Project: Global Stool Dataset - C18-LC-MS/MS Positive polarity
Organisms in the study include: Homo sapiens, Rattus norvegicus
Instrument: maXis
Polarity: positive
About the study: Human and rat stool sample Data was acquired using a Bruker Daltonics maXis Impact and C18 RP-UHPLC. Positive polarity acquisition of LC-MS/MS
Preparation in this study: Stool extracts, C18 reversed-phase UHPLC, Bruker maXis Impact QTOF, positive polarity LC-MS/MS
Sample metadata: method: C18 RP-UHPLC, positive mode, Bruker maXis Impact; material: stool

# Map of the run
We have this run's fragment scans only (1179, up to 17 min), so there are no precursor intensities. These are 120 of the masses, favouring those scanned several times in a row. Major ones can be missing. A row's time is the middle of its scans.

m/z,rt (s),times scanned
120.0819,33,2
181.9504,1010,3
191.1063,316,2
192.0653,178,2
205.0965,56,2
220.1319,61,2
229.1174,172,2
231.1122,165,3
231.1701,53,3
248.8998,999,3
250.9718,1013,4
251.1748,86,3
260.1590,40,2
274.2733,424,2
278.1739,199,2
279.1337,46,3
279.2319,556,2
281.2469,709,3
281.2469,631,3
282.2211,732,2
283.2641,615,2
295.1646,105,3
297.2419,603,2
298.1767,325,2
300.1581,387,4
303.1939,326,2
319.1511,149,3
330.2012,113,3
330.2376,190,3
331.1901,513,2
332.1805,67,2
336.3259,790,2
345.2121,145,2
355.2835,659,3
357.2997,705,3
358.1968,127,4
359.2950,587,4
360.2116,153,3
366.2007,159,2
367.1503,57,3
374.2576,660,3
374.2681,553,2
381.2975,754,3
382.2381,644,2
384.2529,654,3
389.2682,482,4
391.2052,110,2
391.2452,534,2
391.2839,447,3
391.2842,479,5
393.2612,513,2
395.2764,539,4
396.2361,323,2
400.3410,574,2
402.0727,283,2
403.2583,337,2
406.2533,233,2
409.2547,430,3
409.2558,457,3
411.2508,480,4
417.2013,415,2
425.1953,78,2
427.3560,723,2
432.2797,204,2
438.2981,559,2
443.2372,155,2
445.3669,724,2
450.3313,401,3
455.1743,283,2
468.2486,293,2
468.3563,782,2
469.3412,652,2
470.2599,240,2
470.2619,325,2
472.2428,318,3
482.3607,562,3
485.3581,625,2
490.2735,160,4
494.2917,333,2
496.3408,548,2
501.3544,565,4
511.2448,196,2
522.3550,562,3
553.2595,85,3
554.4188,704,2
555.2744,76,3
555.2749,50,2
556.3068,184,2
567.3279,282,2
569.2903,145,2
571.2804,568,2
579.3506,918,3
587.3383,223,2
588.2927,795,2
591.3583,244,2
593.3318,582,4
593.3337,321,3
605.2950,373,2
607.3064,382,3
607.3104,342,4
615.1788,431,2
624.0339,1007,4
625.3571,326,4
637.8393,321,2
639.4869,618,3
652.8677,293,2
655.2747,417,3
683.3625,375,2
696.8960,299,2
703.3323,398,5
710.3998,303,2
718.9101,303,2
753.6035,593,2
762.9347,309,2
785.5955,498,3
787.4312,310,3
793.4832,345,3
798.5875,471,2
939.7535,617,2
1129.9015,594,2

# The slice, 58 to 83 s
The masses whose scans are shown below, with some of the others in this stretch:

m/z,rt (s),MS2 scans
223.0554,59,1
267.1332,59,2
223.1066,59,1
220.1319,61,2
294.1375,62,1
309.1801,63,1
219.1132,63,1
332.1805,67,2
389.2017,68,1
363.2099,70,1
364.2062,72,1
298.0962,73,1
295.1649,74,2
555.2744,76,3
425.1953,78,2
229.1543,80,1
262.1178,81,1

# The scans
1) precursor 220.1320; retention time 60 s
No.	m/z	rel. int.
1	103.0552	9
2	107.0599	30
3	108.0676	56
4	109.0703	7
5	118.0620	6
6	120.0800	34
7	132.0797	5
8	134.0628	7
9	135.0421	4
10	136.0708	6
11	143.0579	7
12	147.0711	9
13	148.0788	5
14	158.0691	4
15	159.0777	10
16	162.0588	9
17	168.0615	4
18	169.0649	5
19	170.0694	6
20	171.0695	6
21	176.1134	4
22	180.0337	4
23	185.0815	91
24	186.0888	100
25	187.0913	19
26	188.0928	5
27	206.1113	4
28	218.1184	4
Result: Low-mass fragments fit 132.0797 C9H10N+, 120.0800 C8H10N+. Commonly read as 120.0800 (phenylalanine immonium), though other structures fit. No confident formula. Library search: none.

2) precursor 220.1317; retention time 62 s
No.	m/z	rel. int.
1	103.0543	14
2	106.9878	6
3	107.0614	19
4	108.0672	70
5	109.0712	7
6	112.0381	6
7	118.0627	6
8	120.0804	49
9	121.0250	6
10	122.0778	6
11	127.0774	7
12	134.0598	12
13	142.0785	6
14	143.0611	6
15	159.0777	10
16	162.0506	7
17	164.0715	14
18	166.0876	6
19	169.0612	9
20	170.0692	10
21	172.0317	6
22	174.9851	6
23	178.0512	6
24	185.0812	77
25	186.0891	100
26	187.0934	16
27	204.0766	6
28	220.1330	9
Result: Low-mass fragments fit 120.0804 C8H10N+, 103.0543 C8H7+. Commonly read as 120.0804 (phenylalanine immonium), though other structures fit. No confident formula. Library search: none.

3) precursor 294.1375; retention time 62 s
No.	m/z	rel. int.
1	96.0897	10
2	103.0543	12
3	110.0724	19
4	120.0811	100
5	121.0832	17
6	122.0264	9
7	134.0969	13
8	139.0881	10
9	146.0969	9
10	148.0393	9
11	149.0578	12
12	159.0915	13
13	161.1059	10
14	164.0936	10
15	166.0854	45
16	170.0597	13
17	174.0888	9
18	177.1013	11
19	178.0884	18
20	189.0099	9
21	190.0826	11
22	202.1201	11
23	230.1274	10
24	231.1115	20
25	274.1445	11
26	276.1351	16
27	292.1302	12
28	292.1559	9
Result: Low-mass fragments fit 146.0969 C10H12N+, 134.0969 C9H12N+, 120.0811 C8H10N+, 103.0543 C8H7+. Commonly read as 120.0811 (phenylalanine immonium), though other structures fit. No confident formula. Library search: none.

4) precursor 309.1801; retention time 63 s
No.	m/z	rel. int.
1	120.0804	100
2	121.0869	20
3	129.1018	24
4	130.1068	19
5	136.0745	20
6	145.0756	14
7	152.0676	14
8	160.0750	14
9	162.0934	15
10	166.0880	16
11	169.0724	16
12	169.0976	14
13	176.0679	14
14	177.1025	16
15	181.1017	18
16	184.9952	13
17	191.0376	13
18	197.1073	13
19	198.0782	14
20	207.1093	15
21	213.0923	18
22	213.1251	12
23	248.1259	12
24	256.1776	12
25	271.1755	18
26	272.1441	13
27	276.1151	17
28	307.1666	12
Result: Ion formula probably C16H25N2O4+.

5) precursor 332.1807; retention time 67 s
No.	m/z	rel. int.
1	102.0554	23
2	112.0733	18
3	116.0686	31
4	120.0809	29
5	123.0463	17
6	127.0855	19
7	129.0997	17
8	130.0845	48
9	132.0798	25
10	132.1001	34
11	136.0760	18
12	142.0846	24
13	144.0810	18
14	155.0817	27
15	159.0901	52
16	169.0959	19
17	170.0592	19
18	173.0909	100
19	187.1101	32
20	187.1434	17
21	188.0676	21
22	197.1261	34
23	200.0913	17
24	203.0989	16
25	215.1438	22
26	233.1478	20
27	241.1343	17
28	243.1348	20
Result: Ion C14H26N3O6+, likely [M+H]+ of C14H25N3O6; structure open. A better scan would help confirm this.
Fragment ions:
  102.0554 C4H8NO2+
  120.0809 C8H10N+
  127.0855 C6H11N2O+
  132.0798 C9H10N+
  136.0760 C8H10NO+
  144.0810 C10H10N+
  155.0817 C7H11N2O2+
  169.0959 C8H13N2O2+
  170.0592 C11H8NO+
  173.0909 C7H13N2O3+
  187.1434 C9H19N2O2+
  200.0913 C9H14NO4+
  233.1478 C10H21N2O4+ (C4H5NO2 lost)
  243.1348 C11H19N2O4+ (C3H7NO2 lost)

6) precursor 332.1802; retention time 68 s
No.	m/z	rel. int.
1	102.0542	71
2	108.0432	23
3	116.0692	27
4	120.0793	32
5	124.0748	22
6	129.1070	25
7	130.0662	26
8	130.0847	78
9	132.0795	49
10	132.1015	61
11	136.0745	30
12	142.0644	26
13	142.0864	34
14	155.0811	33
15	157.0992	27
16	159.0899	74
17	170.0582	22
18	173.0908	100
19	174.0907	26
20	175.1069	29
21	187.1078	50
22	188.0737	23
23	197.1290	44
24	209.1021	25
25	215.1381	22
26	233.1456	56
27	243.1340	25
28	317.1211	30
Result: Ion C14H26N3O6+, likely [M+H]+ of C14H25N3O6; structure open. A better scan would help confirm this.
Fragment ions:
  102.0542 C4H8NO2+
  108.0432 C6H6NO+
  124.0748 C7H10NO+
  132.0795 C9H10N+
  132.1015 C6H14NO2+
  136.0745 C8H10NO+
  142.0644 C10H8N+
  142.0864 C7H12NO2+
  155.0811 C7H11N2O2+
  173.0908 C7H13N2O3+
  174.0907 C11H12NO+
  175.1069 C7H15N2O3+
  187.1078 C8H15N2O3+
  197.1290 C10H17N2O2+
  209.1021 C8H17O6+
  215.1381 C10H19N2O3+
  243.1340 C11H19N2O4+ (C3H7NO2 lost)

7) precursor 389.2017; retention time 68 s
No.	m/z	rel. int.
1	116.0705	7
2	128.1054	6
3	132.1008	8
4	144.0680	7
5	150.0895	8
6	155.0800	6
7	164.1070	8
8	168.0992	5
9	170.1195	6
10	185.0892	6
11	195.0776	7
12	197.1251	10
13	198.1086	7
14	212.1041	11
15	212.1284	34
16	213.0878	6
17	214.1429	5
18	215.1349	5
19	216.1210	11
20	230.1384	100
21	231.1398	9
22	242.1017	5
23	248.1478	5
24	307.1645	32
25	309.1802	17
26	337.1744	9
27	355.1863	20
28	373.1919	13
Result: Ion formula probably C16H29N4O7+. A better scan would help confirm this.
Fragment ions:
  116.0705 C5H10NO2+
  132.1008 C6H14NO2+
  155.0800 C7H11N2O2+
  164.1070 C10H14NO+
  197.1251 C5H17N4O4+
  198.1086 C5H16N3O5+
  212.1284 C11H18NO3+
  213.0878 C9H13N2O4+
  214.1429 C11H20NO3+
  230.1384 C11H20NO4+
  242.1017 C11H16NO5+
  248.1478 C11H22NO5+

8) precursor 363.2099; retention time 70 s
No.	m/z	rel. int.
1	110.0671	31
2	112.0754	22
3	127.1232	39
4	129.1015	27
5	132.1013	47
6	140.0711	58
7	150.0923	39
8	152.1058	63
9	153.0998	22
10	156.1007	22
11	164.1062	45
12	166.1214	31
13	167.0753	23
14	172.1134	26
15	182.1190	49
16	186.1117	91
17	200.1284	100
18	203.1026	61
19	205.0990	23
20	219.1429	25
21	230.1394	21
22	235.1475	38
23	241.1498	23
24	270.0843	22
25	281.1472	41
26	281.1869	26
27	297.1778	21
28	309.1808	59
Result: Low-mass fragments fit 140.0711 C7H10NO2+, 127.1232 C7H15N2+. No confident formula. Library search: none.

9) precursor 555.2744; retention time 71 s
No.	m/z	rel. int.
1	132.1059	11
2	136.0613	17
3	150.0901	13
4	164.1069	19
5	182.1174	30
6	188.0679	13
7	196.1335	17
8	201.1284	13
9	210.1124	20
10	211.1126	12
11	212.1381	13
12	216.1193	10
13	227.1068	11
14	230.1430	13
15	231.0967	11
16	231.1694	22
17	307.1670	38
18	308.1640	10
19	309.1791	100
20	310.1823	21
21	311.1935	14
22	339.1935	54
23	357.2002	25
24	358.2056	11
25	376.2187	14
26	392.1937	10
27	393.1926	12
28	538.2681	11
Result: Precursor loses C12H20O10 to 231.1694. Low-mass fragments fit 164.1069 C10H14NO+. No confident formula. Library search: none.

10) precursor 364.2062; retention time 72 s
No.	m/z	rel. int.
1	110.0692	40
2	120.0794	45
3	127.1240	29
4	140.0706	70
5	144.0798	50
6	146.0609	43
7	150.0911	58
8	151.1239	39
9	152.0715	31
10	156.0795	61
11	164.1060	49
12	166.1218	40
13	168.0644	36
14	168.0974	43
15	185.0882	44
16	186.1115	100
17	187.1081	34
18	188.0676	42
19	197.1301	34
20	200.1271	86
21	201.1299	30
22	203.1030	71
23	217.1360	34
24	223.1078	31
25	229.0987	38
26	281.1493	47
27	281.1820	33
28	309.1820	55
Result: Low-mass fragments fit 144.0798 C10H10N+, 140.0706 C7H10NO2+. No confident formula. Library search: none.

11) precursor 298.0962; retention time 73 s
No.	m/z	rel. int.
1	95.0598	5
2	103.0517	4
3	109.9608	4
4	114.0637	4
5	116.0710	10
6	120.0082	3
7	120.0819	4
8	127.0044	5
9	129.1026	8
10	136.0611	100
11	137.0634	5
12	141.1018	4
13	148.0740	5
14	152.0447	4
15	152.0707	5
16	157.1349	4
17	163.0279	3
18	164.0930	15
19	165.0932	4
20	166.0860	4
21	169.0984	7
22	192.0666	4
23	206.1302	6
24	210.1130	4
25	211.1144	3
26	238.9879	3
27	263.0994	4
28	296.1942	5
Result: Ion formula probably C11H16N5O3S+.
Fragment ions:
  95.0598 C5H7N2+
  116.0710 C5H10NO2+
  129.1026 C6H13N2O+
  136.0611 C5H6N5+
  141.1018 C7H13N2O+
  152.0447 C6H6N3O2+
  152.0707 C8H10NO2+
  164.0930 C7H10N5+
  166.0860 C9H12NO2+
Chance of each structure for C11H15N5O3S [M+H]+:
  CC1(n2cnc3c(N)ncnc32)OC(CO)C(O)C1S, p=5%
  CSC1C(O)C(CO)OC1n1cnc2c(N)ncnc21, p=4%
  5'-methylthioadenosine, CSCC1OC(n2cnc3c(N)ncnc32)C(O)C1O, p=3%
  other, p=88%

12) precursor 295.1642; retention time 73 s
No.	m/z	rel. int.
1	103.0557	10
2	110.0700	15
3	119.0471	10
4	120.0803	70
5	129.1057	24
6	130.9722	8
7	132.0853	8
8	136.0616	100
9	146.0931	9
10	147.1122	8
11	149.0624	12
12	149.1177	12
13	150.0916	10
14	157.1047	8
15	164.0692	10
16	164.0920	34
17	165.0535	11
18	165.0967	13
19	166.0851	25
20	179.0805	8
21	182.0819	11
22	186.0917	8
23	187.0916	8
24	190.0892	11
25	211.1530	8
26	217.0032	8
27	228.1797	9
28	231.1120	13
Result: Ion C15H23N2O4+, likely [M+H]+ of C15H22N2O4; structure open. A better scan would help confirm this.
Fragment ions:
  120.0803 C8H10N+
  147.1122 C6H15N2O2+
  149.1177 C7H17O3+
  150.0916 C9H12NO+
  164.0692 C9H10NO2+
  164.0920 C6H14NO4+
  165.0535 C9H9O3+
  166.0851 C9H12NO2+
  179.0805 C9H11N2O2+
  182.0819 C9H12NO3+
  186.0917 C12H12NO+
  231.1120 C13H15N2O2+

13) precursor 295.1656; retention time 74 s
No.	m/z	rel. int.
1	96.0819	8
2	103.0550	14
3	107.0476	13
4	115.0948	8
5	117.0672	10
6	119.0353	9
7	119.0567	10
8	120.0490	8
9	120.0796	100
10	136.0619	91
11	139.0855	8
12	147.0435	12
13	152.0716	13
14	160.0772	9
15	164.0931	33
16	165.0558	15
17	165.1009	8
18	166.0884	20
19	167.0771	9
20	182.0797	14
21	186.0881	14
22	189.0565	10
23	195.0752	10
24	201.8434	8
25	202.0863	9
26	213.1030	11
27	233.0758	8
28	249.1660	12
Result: Ion C15H23N2O4+, likely [M+H]+ of C15H22N2O4; structure open. A better scan would help confirm this.
Fragment ions:
  103.0550 C8H7+
  120.0796 C8H10N+
  136.0619 C7H8N2O+•
  139.0855 C7H11N2O+
  147.0435 C9H7O2+
  164.0931 C9H12N2O+•
  165.0558 C12H7N+•
  165.1009 C9H13N2O+
  182.0797 C9H12NO3+
  195.0752 C9H11N2O3+
  202.0863 C12H12NO2+
  213.1030 C13H13N2O+

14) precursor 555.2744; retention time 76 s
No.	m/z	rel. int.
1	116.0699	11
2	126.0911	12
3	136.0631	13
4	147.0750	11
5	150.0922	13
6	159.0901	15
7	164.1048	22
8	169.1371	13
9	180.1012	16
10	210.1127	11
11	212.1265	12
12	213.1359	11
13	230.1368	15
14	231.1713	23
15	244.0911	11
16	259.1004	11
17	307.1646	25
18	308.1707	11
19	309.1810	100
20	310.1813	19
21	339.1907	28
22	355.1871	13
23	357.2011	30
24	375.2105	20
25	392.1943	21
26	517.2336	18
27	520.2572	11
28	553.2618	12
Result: Precursor loses C6H12O6 to 375.2105, C12H20O10 to 231.1713. Low-mass fragments fit 147.0750 C5H11N2O3+, 116.0699 C5H10NO2+. No confident formula. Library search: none.

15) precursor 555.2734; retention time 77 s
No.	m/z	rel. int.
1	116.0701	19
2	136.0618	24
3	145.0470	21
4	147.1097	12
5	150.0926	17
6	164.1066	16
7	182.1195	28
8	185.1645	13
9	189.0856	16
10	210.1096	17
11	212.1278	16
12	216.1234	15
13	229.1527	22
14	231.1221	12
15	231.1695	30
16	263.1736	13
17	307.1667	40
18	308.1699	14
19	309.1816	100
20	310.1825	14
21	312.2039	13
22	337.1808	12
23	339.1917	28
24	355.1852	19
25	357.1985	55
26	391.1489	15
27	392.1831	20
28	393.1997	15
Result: Precursor loses C12H20O10 to 231.1695. Low-mass fragments fit 116.0701 C5H10NO2+. No confident formula. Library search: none.

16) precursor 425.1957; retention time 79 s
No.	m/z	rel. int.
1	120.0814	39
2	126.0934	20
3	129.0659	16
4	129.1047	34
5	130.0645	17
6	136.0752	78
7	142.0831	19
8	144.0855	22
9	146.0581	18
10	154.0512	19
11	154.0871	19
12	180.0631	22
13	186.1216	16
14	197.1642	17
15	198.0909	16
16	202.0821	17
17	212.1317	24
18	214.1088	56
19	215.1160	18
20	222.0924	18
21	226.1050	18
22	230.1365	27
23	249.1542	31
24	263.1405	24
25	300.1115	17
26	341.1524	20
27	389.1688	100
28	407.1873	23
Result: Low-mass fragments fit 130.0645 C9H8N+, 120.0814 C8H10N+. Commonly read as 130.0645 (indole methylene), 120.0814 (phenylalanine immonium), though other structures fit. No confident formula. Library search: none.

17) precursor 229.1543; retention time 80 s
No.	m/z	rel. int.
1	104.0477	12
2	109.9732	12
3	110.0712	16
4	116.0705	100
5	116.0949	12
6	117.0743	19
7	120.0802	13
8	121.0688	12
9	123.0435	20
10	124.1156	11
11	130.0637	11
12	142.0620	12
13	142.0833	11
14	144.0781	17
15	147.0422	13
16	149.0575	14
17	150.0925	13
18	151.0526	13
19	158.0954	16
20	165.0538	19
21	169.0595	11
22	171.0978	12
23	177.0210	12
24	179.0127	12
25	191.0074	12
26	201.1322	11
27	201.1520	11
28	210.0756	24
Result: Ion formula probably C11H21N2O3+. A better scan would help confirm this. Much of the strong signal is not assigned to this ion.

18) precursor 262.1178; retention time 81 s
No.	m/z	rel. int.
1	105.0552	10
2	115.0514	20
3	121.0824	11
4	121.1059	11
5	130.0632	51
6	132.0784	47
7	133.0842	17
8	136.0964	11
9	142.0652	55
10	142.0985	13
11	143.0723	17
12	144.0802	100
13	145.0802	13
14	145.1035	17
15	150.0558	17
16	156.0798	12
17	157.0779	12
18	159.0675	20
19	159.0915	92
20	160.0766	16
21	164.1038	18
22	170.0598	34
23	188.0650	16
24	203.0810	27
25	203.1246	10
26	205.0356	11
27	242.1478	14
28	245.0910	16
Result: Likely Trp-gly, NC(Cc1c[nH]c2ccccc12)C(=O)NCC(=O)O or a close isomer (C13H15N3O3, [M+H]+).
Fragment ions:
  105.0552 C4H9O3+
  142.0652 C10H8N+
  143.0723 C10H9N+•
  144.0802 C10H10N+
  156.0798 C11H10N+
  159.0675 C10H9NO+•
  159.0915 C10H11N2+
  170.0598 C11H8NO+ (C2H8N2O2 lost)
  203.0810 C11H11N2O2+ (C2H5NO lost)
  245.0910 C13H13N2O3+ (NH3 lost)

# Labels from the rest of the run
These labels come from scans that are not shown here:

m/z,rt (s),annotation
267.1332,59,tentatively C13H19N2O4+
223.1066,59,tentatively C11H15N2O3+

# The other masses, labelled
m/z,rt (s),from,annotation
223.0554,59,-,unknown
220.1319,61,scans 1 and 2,unknown
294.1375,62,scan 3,unknown
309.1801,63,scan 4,tentatively C16H25N2O4+
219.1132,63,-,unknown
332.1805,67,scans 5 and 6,probably C14H25N3O6 [M+H]+
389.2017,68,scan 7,tentatively C16H29N4O7+
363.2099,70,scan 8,unknown
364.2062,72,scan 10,unknown
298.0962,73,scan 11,tentatively C11H16N5O3S+
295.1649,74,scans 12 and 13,probably C15H22N2O4 [M+H]+
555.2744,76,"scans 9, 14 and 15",unknown
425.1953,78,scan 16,unknown
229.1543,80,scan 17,tentatively C11H21N2O3+ (the spectrum may be mixed)
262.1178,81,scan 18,"likely Trp-gly or an isomer, C13H15N3O3 [M+H]+"